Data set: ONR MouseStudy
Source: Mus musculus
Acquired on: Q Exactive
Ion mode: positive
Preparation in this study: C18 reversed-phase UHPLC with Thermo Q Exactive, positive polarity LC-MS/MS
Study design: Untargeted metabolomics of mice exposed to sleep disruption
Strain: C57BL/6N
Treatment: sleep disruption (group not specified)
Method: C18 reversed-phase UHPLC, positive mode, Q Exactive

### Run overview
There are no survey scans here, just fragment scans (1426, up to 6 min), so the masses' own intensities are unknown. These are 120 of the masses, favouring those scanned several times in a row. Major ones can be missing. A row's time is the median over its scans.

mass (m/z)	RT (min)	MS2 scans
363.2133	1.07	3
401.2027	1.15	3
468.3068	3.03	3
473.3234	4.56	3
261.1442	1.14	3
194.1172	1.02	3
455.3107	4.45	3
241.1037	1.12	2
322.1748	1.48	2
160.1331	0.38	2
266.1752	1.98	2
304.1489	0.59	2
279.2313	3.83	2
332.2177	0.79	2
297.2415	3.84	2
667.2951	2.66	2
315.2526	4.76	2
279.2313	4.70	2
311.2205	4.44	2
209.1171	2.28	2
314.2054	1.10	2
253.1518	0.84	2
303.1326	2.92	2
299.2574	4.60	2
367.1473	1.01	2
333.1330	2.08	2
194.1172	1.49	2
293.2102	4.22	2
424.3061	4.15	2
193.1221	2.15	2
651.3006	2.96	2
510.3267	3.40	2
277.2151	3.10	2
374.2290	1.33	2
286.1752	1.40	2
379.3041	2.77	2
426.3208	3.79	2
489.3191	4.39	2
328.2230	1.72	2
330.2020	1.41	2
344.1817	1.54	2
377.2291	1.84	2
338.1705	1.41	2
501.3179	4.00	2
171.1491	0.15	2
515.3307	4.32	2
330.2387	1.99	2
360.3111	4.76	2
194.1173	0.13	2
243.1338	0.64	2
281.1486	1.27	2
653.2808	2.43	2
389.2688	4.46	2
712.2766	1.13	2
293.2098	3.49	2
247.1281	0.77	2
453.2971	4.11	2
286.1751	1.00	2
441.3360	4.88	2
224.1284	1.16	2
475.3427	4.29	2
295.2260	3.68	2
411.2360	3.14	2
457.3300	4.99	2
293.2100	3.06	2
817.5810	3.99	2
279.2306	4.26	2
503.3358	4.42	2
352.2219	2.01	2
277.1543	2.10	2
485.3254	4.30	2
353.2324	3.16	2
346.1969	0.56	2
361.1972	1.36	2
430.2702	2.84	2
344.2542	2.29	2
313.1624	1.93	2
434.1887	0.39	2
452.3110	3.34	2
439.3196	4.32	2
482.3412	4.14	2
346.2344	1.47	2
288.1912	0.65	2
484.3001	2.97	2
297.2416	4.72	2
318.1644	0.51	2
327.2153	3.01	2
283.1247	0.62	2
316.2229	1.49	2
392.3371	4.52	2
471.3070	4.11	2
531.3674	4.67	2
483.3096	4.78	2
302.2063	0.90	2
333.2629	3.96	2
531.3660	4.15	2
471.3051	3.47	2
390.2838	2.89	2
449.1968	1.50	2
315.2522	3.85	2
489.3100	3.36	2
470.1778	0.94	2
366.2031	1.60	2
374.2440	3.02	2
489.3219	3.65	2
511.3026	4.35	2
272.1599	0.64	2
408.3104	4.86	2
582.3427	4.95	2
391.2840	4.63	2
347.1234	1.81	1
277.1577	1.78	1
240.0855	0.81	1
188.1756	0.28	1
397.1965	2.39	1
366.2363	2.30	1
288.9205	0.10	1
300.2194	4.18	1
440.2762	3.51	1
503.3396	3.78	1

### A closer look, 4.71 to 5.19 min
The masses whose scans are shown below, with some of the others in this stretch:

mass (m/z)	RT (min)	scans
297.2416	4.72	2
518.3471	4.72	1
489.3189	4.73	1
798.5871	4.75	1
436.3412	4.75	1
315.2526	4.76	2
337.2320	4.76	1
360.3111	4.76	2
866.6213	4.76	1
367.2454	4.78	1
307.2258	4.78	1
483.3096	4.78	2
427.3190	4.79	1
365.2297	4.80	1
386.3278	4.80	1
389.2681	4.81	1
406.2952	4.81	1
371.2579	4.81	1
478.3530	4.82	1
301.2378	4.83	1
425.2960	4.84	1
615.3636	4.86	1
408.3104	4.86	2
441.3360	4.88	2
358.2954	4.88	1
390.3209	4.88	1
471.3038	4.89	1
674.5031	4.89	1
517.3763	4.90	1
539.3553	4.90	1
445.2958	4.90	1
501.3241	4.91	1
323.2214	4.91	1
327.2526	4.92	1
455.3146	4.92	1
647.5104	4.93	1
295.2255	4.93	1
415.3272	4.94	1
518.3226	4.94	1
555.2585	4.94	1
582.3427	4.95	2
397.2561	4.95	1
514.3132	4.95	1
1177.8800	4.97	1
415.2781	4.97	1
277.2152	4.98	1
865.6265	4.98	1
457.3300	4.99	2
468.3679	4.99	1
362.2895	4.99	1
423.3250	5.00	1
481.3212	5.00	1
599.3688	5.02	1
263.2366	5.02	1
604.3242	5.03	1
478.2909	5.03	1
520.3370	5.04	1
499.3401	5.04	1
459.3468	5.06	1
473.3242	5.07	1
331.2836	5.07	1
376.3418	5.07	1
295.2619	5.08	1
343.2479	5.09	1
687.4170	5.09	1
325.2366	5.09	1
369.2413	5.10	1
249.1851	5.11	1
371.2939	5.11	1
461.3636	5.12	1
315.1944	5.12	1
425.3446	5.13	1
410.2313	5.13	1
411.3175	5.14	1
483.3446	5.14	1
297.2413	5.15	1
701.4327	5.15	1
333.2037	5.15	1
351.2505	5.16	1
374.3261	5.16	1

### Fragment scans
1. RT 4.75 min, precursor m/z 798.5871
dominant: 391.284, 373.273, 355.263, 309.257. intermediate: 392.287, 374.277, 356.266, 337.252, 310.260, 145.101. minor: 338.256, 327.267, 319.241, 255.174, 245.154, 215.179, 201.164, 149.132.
Likely 12-Ketolithocholic acid, CC(CCC(=O)O)C1CCC2C3CCC4CC(O)CCC4(C)C3CC(=O)C12C or a close isomer (C24H38O4, [2M+NH4]+). Class: Steroids and steroid derivatives. This ion alone may not settle the call.
Peak formulas, by exact mass:
145.101: C11H13+
149.132: C11H17+
309.257: C23H33+
337.252: C24H33O+
355.263: C24H35O2+
373.273: C24H37O3+
391.284: C24H39O4+

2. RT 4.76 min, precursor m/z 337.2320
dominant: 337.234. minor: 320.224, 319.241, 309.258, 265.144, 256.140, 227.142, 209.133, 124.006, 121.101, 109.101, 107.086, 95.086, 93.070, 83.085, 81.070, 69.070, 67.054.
Ion C18H34NaO4+, likely [M+Na]+ of C18H34O4; structure open.
Peak formulas, by exact mass:
67.054: C5H7+
69.070: C5H9+
81.070: C6H9+
83.085: C6H11+
93.070: C7H9+
95.086: C7H11+
107.086: C8H11+
109.101: C8H13+
337.234: precursor

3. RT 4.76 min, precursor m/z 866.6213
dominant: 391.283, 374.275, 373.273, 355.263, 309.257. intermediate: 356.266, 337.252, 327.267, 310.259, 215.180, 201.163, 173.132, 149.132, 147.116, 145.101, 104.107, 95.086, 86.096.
Small ions: 173.132 C13H17+, 149.132 C11H17+, 147.116 C11H15+, 145.101 C11H13+, 104.107 C5H14NO+, 95.086 C7H11+, 86.096 C5H12N+.

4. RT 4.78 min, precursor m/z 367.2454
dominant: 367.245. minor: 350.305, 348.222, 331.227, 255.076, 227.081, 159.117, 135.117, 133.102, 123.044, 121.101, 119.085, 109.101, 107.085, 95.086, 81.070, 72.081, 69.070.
Best ion formula, uncertain: C19H36NaO5+. A better scan would help confirm this.
Peak formulas, by exact mass:
69.070: C5H9+
81.070: C6H9+
95.086: C7H11+
107.085: C8H11+
109.101: C8H13+
119.085: C9H11+
123.044: C7H7O2+
135.117: C10H15+
159.117: C12H15+
367.245: precursor

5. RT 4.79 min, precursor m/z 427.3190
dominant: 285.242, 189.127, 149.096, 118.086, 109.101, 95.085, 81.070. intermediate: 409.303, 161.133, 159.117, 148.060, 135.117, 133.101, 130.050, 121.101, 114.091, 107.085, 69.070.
Composition C28H43O3+; not identified further.
Peak formulas, by exact mass:
69.070: C5H9+
81.070: C6H9+
95.085: C7H11+
107.085: C8H11+
109.101: C8H13+
135.117: C10H15+
149.096: C10H13O+
159.117: C12H15+
161.133: C12H17+
189.127: C13H17O+
285.242: C17H33O3+

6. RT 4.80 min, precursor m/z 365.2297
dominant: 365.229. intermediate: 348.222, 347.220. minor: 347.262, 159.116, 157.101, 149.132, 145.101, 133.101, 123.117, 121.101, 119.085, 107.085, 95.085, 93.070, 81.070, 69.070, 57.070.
Ion C19H34NaO5+, likely [M+Na]+ of C19H34O5; structure open.
Peak formulas, by exact mass:
57.070: C4H9+
69.070: C5H9+
81.070: C6H9+
95.085: C7H11+
107.085: C8H11+
149.132: C11H17+
157.101: C12H13+
159.116: C12H15+
347.220: C19H32NaO4+
365.229: precursor

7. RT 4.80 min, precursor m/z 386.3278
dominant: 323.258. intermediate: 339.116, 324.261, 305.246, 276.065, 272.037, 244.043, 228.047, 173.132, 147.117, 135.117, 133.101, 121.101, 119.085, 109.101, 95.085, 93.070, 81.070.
Small ions: 173.132 C13H17+, 147.117 C11H15+, 135.117 C10H15+, 119.085 C9H11+, 109.101 C8H13+, 95.085 C7H11+, 93.070 C7H9+, 81.070 C6H9+. Candidate ion formulas, none certain: C22H44NO4+ 0.18.

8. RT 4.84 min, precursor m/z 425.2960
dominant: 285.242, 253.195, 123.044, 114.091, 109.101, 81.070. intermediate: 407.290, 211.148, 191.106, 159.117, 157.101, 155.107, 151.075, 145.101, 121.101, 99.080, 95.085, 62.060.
Small ions: 159.117 C12H15+, 157.101 C12H13+, 145.101 C11H13+, 109.101 C8H13+, 95.085 C7H11+, 81.070 C6H9+, 62.060 C2H8NO+.

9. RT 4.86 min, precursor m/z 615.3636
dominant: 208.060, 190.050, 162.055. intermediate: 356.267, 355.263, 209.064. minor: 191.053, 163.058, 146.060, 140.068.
Best ion formula, uncertain: C34H51N2O8+. Class: Steroids and steroid derivatives.
Peak formulas, by exact mass:
162.055: C9H8NO2+
190.050: C10H8NO3+
208.060: C10H10NO4+
355.263: C24H35O2+

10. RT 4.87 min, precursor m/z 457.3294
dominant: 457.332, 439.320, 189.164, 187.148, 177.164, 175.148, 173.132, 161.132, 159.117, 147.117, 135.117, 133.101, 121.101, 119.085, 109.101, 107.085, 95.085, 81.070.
Composition C29H45O4+; not identified further. A better scan would help confirm this.
Peak formulas, by exact mass:
81.070: C6H9+
95.085: C7H11+
107.085: C8H11+
109.101: C8H13+
119.085: C9H11+
135.117: C10H15+
147.117: C11H15+
159.117: C12H15+
161.132: C12H17+
173.132: C13H17+
175.148: C13H19+
177.164: C13H21+
187.148: C14H19+
189.164: C14H21+
439.320: C29H43O3+
457.332: precursor

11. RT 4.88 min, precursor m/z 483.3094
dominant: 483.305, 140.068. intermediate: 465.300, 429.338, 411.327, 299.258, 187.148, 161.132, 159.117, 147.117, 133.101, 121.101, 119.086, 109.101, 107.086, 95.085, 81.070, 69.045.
Neutral losses: H2O to 465.300. Small ions: 161.132 C12H17+, 159.117 C12H15+, 147.117 C11H15+, 119.086 C9H11+, 109.101 C8H13+, 107.086 C8H11+, 95.085 C7H11+, 81.070 C6H9+, 69.045 C3H5N2+.

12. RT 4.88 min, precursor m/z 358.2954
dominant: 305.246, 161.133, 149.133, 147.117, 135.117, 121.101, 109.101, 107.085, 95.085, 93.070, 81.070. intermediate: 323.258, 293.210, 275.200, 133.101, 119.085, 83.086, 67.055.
Ion C20H40NO4+, likely [M+NH4]+ of C20H36O4; structure open. A better scan would help confirm this.
Peak formulas, by exact mass:
67.055: C5H7+
81.070: C6H9+
83.086: C6H11+
93.070: C7H9+
95.085: C7H11+
107.085: C8H11+
109.101: C8H13+
119.085: C9H11+
135.117: C10H15+
147.117: C11H15+
149.133: C11H17+
161.133: C12H17+
305.246: C20H33O2+
323.258: C20H35O3+

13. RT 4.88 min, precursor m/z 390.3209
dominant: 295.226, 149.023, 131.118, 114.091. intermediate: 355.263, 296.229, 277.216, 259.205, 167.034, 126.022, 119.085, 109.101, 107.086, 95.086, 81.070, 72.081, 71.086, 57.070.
Small ions: 119.085 C9H11+, 109.101 C8H13+, 107.086 C8H11+, 95.086 C7H11+, 81.070 C6H9+, 72.081 C4H10N+, 71.086 C5H11+, 57.070 C4H9+.

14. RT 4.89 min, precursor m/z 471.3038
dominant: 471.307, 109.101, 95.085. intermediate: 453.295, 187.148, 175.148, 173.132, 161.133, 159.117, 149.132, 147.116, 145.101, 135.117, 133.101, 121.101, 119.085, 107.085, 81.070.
Ion C27H44NaO5+, likely [M+Na]+ of C27H44O5; structure open. Class: Steroids and steroid derivatives. This ion alone may not settle the call.
Peak formulas, by exact mass:
81.070: C6H9+
95.085: C7H11+
107.085: C8H11+
109.101: C8H13+
119.085: C9H11+
135.117: C10H15+
145.101: C11H13+
147.116: C11H15+
149.132: C11H17+
159.117: C12H15+
161.133: C12H17+
173.132: C13H17+
175.148: C13H19+
187.148: C14H19+
453.295: C27H42NaO4+
471.307: precursor

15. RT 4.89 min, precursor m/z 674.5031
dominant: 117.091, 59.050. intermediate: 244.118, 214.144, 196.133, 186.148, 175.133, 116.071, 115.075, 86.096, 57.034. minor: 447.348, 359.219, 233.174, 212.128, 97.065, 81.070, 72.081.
Composition C33H72NO12+; not identified further. Class: Organooxygen compounds. A better scan would help confirm this.
Peak formulas, by exact mass:
57.034: C3H5O+
59.050: C3H7O+
115.075: C6H11O2+
117.091: C6H13O2+
175.133: C9H19O3+
186.148: C10H20NO2+
196.133: C11H18NO2+
214.144: C11H20NO3+
244.118: C11H18NO5+
359.219: C22H31O4+

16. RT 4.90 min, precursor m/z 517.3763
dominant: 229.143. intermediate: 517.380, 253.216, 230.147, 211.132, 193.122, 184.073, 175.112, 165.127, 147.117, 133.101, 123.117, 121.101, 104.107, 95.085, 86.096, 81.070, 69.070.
Best ion formula, uncertain: C28H53O8+. A better scan would help confirm this.
Peak formulas, by exact mass:
69.070: C5H9+
81.070: C6H9+
95.085: C7H11+
123.117: C9H15+
147.117: C11H15+
165.127: C11H17O+
175.112: C12H15O+
193.122: C12H17O2+
211.132: C12H19O3+
229.143: C12H21O4+
253.216: C16H29O2+

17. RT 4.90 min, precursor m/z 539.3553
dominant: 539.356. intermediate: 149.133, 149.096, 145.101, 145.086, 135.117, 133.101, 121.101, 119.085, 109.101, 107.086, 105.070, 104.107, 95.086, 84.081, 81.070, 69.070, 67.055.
Small ions: 149.133 C11H17+, 145.101 C11H13+, 135.117 C10H15+, 119.085 C9H11+, 109.101 C8H13+, 107.086 C8H11+, 105.070 C8H9+, 104.107 C5H14NO+, 95.086 C7H11+, 84.081 C5H10N+, 81.070 C6H9+, 69.070 C5H9+, 67.055 C5H7+.

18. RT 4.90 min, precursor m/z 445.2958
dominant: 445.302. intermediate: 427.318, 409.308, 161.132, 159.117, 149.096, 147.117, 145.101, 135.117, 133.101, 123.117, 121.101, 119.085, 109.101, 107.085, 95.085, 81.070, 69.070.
Small ions: 161.132 C12H17+, 159.117 C12H15+, 147.117 C11H15+, 145.101 C11H13+, 135.117 C10H15+, 123.117 C9H15+, 119.085 C9H11+, 109.101 C8H13+, 107.085 C8H11+, 95.085 C7H11+, 81.070 C6H9+, 69.070 C5H9+. Candidate ion formulas, none certain: C27H41O5+ 0.24.

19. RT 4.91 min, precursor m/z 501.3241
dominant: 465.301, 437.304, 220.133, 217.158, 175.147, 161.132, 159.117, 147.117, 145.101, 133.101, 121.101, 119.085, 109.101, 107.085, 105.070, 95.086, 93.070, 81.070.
Composition C30H45O6+; not identified further. A better scan would help confirm this.
Peak formulas, by exact mass:
81.070: C6H9+
93.070: C7H9+
95.086: C7H11+
105.070: C8H9+
107.085: C8H11+
109.101: C8H13+
119.085: C9H11+
145.101: C11H13+
147.117: C11H15+
159.117: C12H15+
161.132: C12H17+
175.147: C13H19+
217.158: C15H21O+
437.304: C29H41O3+
465.301: C30H41O4+

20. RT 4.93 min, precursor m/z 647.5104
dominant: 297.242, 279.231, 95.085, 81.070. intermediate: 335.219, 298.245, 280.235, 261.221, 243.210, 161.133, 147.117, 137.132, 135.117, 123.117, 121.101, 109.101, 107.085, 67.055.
Best ion formula, uncertain: C36H71O9+. This ion alone may not settle the call.
Peak formulas, by exact mass:
67.055: C5H7+
81.070: C6H9+
95.085: C7H11+
107.085: C8H11+
109.101: C8H13+
123.117: C9H15+
135.117: C10H15+
137.132: C10H17+
147.117: C11H15+
161.133: C12H17+
243.210: C18H27+
261.221: C18H29O+
279.231: C18H31O2+
297.242: C18H33O3+

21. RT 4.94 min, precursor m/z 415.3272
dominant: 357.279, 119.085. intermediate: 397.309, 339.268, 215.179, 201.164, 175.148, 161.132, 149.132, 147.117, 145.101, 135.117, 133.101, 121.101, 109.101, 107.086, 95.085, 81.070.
Small ions: 161.132 C12H17+, 149.132 C11H17+, 147.117 C11H15+, 145.101 C11H13+, 135.117 C10H15+, 119.085 C9H11+, 109.101 C8H13+, 107.086 C8H11+, 95.085 C7H11+, 81.070 C6H9+.

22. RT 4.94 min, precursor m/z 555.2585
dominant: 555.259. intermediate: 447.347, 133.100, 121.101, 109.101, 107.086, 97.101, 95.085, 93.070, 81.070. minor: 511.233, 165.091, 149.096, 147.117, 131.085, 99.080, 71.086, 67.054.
Small ions: 147.117 C11H15+, 131.085 C10H11+, 109.101 C8H13+, 107.086 C8H11+, 97.101 C7H13+, 95.085 C7H11+, 93.070 C7H9+, 81.070 C6H9+, 71.086 C5H11+, 67.054 C5H7+.

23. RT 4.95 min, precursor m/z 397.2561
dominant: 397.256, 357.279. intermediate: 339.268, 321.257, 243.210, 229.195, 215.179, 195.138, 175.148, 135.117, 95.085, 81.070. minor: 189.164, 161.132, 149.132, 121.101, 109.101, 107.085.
Ion C20H38NaO6+, likely [M+Na]+ of C20H38O6; structure open. This ion alone may not settle the call.
Peak formulas, by exact mass:
81.070: C6H9+
95.085: C7H11+
107.085: C8H11+
109.101: C8H13+
135.117: C10H15+
149.132: C11H17+
161.132: C12H17+
175.148: C13H19+
189.164: C14H21+
195.138: C12H19O2+
215.179: C16H23+
229.195: C17H25+
243.210: C18H27+
397.256: precursor

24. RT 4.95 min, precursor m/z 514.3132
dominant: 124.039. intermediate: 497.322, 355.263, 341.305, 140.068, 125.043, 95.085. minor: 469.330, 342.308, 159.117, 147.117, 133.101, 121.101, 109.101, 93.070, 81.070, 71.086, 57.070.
[M+H]+ of C30H43NO6; a weak lead is CC(CCC(=O)O)C1CCC2C3C(O)CC4CC(OC(=O)c5ccncc5)CCC4(C)C3CC(O)C12C or something close to it. Class: Steroids and steroid derivatives.
Chance of each structure for C30H43NO6 [M+H]+:
CC(CCC(=O)O)C1CCC2C3C(O)CC4CC(OC(=O)c5ccncc5)CCC4(C)C3CC(O)C12C: 0.40
CC(CCC(=O)O)C1CCC2C3C(O)CC4CC(OC(=O)c5cccnc5)CCC4(C)C3CC(O)C12C (in silico): 0.06
not listed: 0.54
Peak formulas, by exact mass:
81.070: C6H9+
95.085: C7H11+
109.101: C8H13+
124.039: C6H6NO2+
355.263: C24H35O2+

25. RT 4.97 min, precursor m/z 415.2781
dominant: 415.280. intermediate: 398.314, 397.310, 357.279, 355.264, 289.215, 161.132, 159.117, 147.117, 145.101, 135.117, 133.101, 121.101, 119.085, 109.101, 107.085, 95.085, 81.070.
Composition C24H40NaO4+; not identified further. Class: Steroids and steroid derivatives.
Peak formulas, by exact mass:
81.070: C6H9+
95.085: C7H11+
107.085: C8H11+
109.101: C8H13+
119.085: C9H11+
135.117: C10H15+
145.101: C11H13+
147.117: C11H15+
159.117: C12H15+
161.132: C12H17+
355.264: C24H35O2+
415.280: precursor

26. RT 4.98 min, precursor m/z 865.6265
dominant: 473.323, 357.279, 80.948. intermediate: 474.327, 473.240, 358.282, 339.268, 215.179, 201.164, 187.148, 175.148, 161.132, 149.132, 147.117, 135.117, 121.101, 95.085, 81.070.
Small ions: 161.132 C12H17+, 149.132 C11H17+, 147.117 C11H15+, 135.117 C10H15+, 95.085 C7H11+, 81.070 C6H9+.

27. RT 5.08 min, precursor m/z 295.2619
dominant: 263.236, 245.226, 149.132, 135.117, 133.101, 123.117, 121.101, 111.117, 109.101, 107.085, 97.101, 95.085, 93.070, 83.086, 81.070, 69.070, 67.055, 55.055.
A weak lead: FA 18:1;O methyl ester, C19H36O3, [M+H-H2O]+.
Peak formulas, by exact mass:
55.055: C4H7+
67.055: C5H7+
69.070: C5H9+
81.070: C6H9+
83.086: C6H11+
93.070: C7H9+
95.085: C7H11+
97.101: C7H13+
107.085: C8H11+
109.101: C8H13+
111.117: C8H15+
123.117: C9H15+
135.117: C10H15+
149.132: C11H17+
245.226: C18H29+
263.236: C18H31O+

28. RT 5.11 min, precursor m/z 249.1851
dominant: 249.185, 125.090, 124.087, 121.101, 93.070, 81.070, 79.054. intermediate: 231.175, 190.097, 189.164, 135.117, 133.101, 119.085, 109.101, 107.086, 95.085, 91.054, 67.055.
Ion C16H25O2+, likely [M+H]+ of C16H24O2; structure open.
Chance of each structure for C16H24O2 [M+H]+:
4-[3]-ladderane-butanoic acid, O=C(O)CCCC1CCC2C(C1)C1C3CCC3C21: 0.06
16-methyl-1-oxacyclohexadeca-8,11,14-trien-2-one, CC1C=CCC=CCC=CCCCCCC(=O)O1: 0.03
not listed: 0.91
Peak formulas, by exact mass:
67.055: C5H7+
79.054: C6H7+
81.070: C6H9+
91.054: C7H7+
93.070: C7H9+
95.085: C7H11+
107.086: C8H11+
109.101: C8H13+
119.085: C9H11+
135.117: C10H15+
189.164: C14H21+
231.175: C16H23O+
249.185: precursor

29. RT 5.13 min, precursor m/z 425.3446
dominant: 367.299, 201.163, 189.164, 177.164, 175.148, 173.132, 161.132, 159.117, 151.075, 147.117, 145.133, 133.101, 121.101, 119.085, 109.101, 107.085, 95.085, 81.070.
Small ions: 173.132 C13H17+, 161.132 C12H17+, 159.117 C12H15+, 147.117 C11H15+, 119.085 C9H11+, 109.101 C8H13+, 107.085 C8H11+, 95.085 C7H11+, 81.070 C6H9+.

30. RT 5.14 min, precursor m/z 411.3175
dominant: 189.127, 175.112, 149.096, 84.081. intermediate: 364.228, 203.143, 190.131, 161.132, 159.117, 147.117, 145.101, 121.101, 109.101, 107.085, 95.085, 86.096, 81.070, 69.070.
Small ions: 161.132 C12H17+, 159.117 C12H15+, 147.117 C11H15+, 145.101 C11H13+, 109.101 C8H13+, 107.085 C8H11+, 95.085 C7H11+, 86.096 C5H12N+, 84.081 C5H10N+, 81.070 C6H9+, 69.070 C5H9+.

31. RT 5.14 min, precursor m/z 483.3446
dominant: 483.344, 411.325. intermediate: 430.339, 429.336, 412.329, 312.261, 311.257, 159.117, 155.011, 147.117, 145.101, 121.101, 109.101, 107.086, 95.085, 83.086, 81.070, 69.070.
Small ions: 159.117 C12H15+, 147.117 C11H15+, 145.101 C11H13+, 109.101 C8H13+, 107.086 C8H11+, 95.085 C7H11+, 83.086 C6H11+, 81.070 C6H9+, 69.070 C5H9+.

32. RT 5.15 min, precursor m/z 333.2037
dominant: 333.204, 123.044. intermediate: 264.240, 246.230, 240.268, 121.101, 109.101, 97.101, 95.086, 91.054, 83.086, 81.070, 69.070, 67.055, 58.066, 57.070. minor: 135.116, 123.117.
Ion C18H30NaO4+, likely [M+Na]+ of C18H30O4; structure open. A better scan would help confirm this.
Peak formulas, by exact mass:
57.070: C4H9+
67.055: C5H7+
69.070: C5H9+
81.070: C6H9+
83.086: C6H11+
91.054: C7H7+
95.086: C7H11+
97.101: C7H13+
109.101: C8H13+
123.044: C7H7O2+
123.117: C9H15+
135.116: C10H15+
333.204: precursor

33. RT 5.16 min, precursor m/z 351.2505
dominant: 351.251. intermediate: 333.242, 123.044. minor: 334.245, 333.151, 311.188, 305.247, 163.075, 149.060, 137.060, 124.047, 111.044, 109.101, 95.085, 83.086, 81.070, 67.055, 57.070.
Best ion formula, uncertain: C21H35O4+. A better scan would help confirm this.
Peak formulas, by exact mass:
81.070: C6H9+
95.085: C7H11+
123.044: C7H7O2+
149.060: C9H9O2+
333.242: C21H33O3+
351.251: precursor

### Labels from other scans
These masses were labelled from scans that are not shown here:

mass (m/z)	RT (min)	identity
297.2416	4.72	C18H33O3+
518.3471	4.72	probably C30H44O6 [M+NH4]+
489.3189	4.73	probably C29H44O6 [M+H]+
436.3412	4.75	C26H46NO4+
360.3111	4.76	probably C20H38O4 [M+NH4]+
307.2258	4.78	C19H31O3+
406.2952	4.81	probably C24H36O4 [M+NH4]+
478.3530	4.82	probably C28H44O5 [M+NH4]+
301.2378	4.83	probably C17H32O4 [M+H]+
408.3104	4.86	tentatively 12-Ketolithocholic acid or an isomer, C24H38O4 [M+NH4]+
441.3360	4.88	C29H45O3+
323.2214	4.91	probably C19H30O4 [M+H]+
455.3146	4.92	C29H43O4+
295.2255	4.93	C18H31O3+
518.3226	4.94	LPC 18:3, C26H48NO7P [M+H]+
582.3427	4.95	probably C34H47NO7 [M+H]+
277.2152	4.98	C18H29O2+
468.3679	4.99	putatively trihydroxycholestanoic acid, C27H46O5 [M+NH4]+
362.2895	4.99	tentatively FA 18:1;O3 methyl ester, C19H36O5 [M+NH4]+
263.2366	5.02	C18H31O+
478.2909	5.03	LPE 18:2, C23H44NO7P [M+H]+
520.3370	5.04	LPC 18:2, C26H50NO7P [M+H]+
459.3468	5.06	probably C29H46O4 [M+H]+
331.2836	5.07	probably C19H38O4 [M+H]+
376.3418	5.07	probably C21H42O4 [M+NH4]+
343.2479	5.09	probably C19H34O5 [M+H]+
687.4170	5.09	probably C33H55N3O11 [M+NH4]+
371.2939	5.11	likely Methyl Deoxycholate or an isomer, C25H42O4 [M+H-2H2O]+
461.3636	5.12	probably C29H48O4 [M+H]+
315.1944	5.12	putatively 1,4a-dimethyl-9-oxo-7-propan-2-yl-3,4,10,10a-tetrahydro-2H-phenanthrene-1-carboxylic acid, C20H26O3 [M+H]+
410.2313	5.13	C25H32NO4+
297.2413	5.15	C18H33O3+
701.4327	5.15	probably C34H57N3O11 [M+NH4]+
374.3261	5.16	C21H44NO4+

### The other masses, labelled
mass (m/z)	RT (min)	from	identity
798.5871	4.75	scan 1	likely 12-Ketolithocholic acid or an isomer, C24H38O4 [2M+NH4]+
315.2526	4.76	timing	probably [M+H]+ of the molecule that gives 337.2320 (C18H34O4)
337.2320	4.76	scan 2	probably C18H34O4 [M+Na]+
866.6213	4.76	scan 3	not assigned
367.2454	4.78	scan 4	tentatively C19H36NaO5+
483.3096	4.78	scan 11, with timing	probably [M+Na]+ of the molecule that gives 478.3530 (C28H44O5)
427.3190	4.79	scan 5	C28H43O3+
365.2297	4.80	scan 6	probably C19H34O5 [M+Na]+
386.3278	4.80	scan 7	not assigned
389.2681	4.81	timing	probably [M+H]+ of the molecule that gives 406.2952 (C24H36O4)
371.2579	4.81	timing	probably [M+H-H2O]+ of the molecule that gives 406.2952 (C24H36O4)
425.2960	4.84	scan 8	not assigned
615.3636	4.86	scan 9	tentatively C34H51N2O8+
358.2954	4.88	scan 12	probably C20H36O4 [M+NH4]+
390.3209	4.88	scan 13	not assigned
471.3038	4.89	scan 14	probably C27H44O5 [M+Na]+
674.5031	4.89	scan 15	probably C33H72NO12+
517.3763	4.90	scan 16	tentatively C28H53O8+
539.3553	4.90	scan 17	not assigned
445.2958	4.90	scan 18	not assigned
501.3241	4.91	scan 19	probably C30H45O6+
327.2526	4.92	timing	probably [M+H-H2O]+ of the molecule that gives 362.2895 (tentatively FA 18:1;O3 methyl ester)
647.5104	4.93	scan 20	tentatively C36H71O9+
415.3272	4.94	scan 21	not assigned
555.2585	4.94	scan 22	not assigned
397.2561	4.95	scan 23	probably C20H38O6 [M+Na]+
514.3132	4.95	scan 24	tentatively CC(CCC(=O)O)C1CCC2C3C(O)CC4CC(OC(=O)c5ccncc5)CCC4(C)C3CC(O)C12C or an isomer, C30H43NO6 [M+H]+
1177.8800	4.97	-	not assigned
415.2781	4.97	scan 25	C24H40NaO4+
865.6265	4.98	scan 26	not assigned
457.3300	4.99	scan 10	probably C29H45O4+
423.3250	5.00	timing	probably [M+H-2H2O]+ of the molecule that gives 459.3468 (C29H46O4)
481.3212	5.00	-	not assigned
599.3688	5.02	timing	probably [M+NH4]+ of the molecule that gives 582.3427 (C34H47NO7)
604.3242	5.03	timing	probably [M+Na]+ of the molecule that gives 582.3427 (C34H47NO7)
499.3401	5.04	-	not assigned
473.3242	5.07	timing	probably [M+Na]+ of the molecule that gives 468.3679 (putatively trihydroxycholestanoic acid)
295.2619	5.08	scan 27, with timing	tentatively FA 18:1;O methyl ester, C19H36O3 [M+H-H2O]+, though it may just be [M+H-2H2O]+ of the molecule that gives 331.2836 (C19H38O4)
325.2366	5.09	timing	probably [M+H-H2O]+ of the molecule that gives 343.2479 (C19H34O5)
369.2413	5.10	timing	probably [M+K]+ of the molecule that gives 331.2836 (C19H38O4)
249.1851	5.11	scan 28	probably C16H24O2 [M+H]+
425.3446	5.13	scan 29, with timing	probably [M+H-2H2O]+ of the molecule that gives 461.3636 (C29H48O4)
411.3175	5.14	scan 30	not assigned
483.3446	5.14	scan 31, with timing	probably [M+Na]+ of the molecule that gives 461.3636 (C29H48O4)
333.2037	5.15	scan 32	probably C18H30O4 [M+Na]+
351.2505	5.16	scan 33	tentatively C21H35O4+

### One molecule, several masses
- At 4.76 min, 2 masses probably come from one molecule, C18H34O4: 337.2320 [M+Na]+ and 315.2526 [M+H]+.
- At 4.81 min, 3 masses probably come from one molecule, C24H36O4: 406.2952 [M+NH4]+, 389.2681 [M+H]+ and 371.2579 [M+H-H2O]+.
- At 4.82 min, 2 masses probably come from one molecule, C28H44O5: 478.3530 [M+NH4]+ and 483.3096 [M+Na]+.
- At 4.95 min, 3 masses probably come from one molecule, C34H47NO7: 582.3427 [M+H]+, 604.3242 [M+Na]+ and 599.3688 [M+NH4]+.
- At 4.99 min, 2 masses probably come from one molecule, putatively trihydroxycholestanoic acid (C27H46O5): 468.3679 [M+NH4]+ and 473.3242 [M+Na]+.
- At 4.99 min, 2 masses probably come from one molecule, tentatively FA 18:1;O3 methyl ester (C19H36O5): 362.2895 [M+NH4]+ and 327.2526 [M+H-H2O]+.
- At 5.06 min, 2 masses probably come from one molecule, C29H46O4: 459.3468 [M+H]+ and 423.3250 [M+H-2H2O]+.
- At 5.07 min, 2 masses probably come from one molecule, C19H38O4: 331.2836 [M+H]+ and 369.2413 [M+K]+.
- At 5.09 min, 2 masses probably come from one molecule, C19H34O5: 343.2479 [M+H]+ and 325.2366 [M+H-H2O]+.
- At 5.12 min, 3 masses probably come from one molecule, C29H48O4: 461.3636 [M+H]+, 483.3446 [M+Na]+ and 425.3446 [M+H-2H2O]+.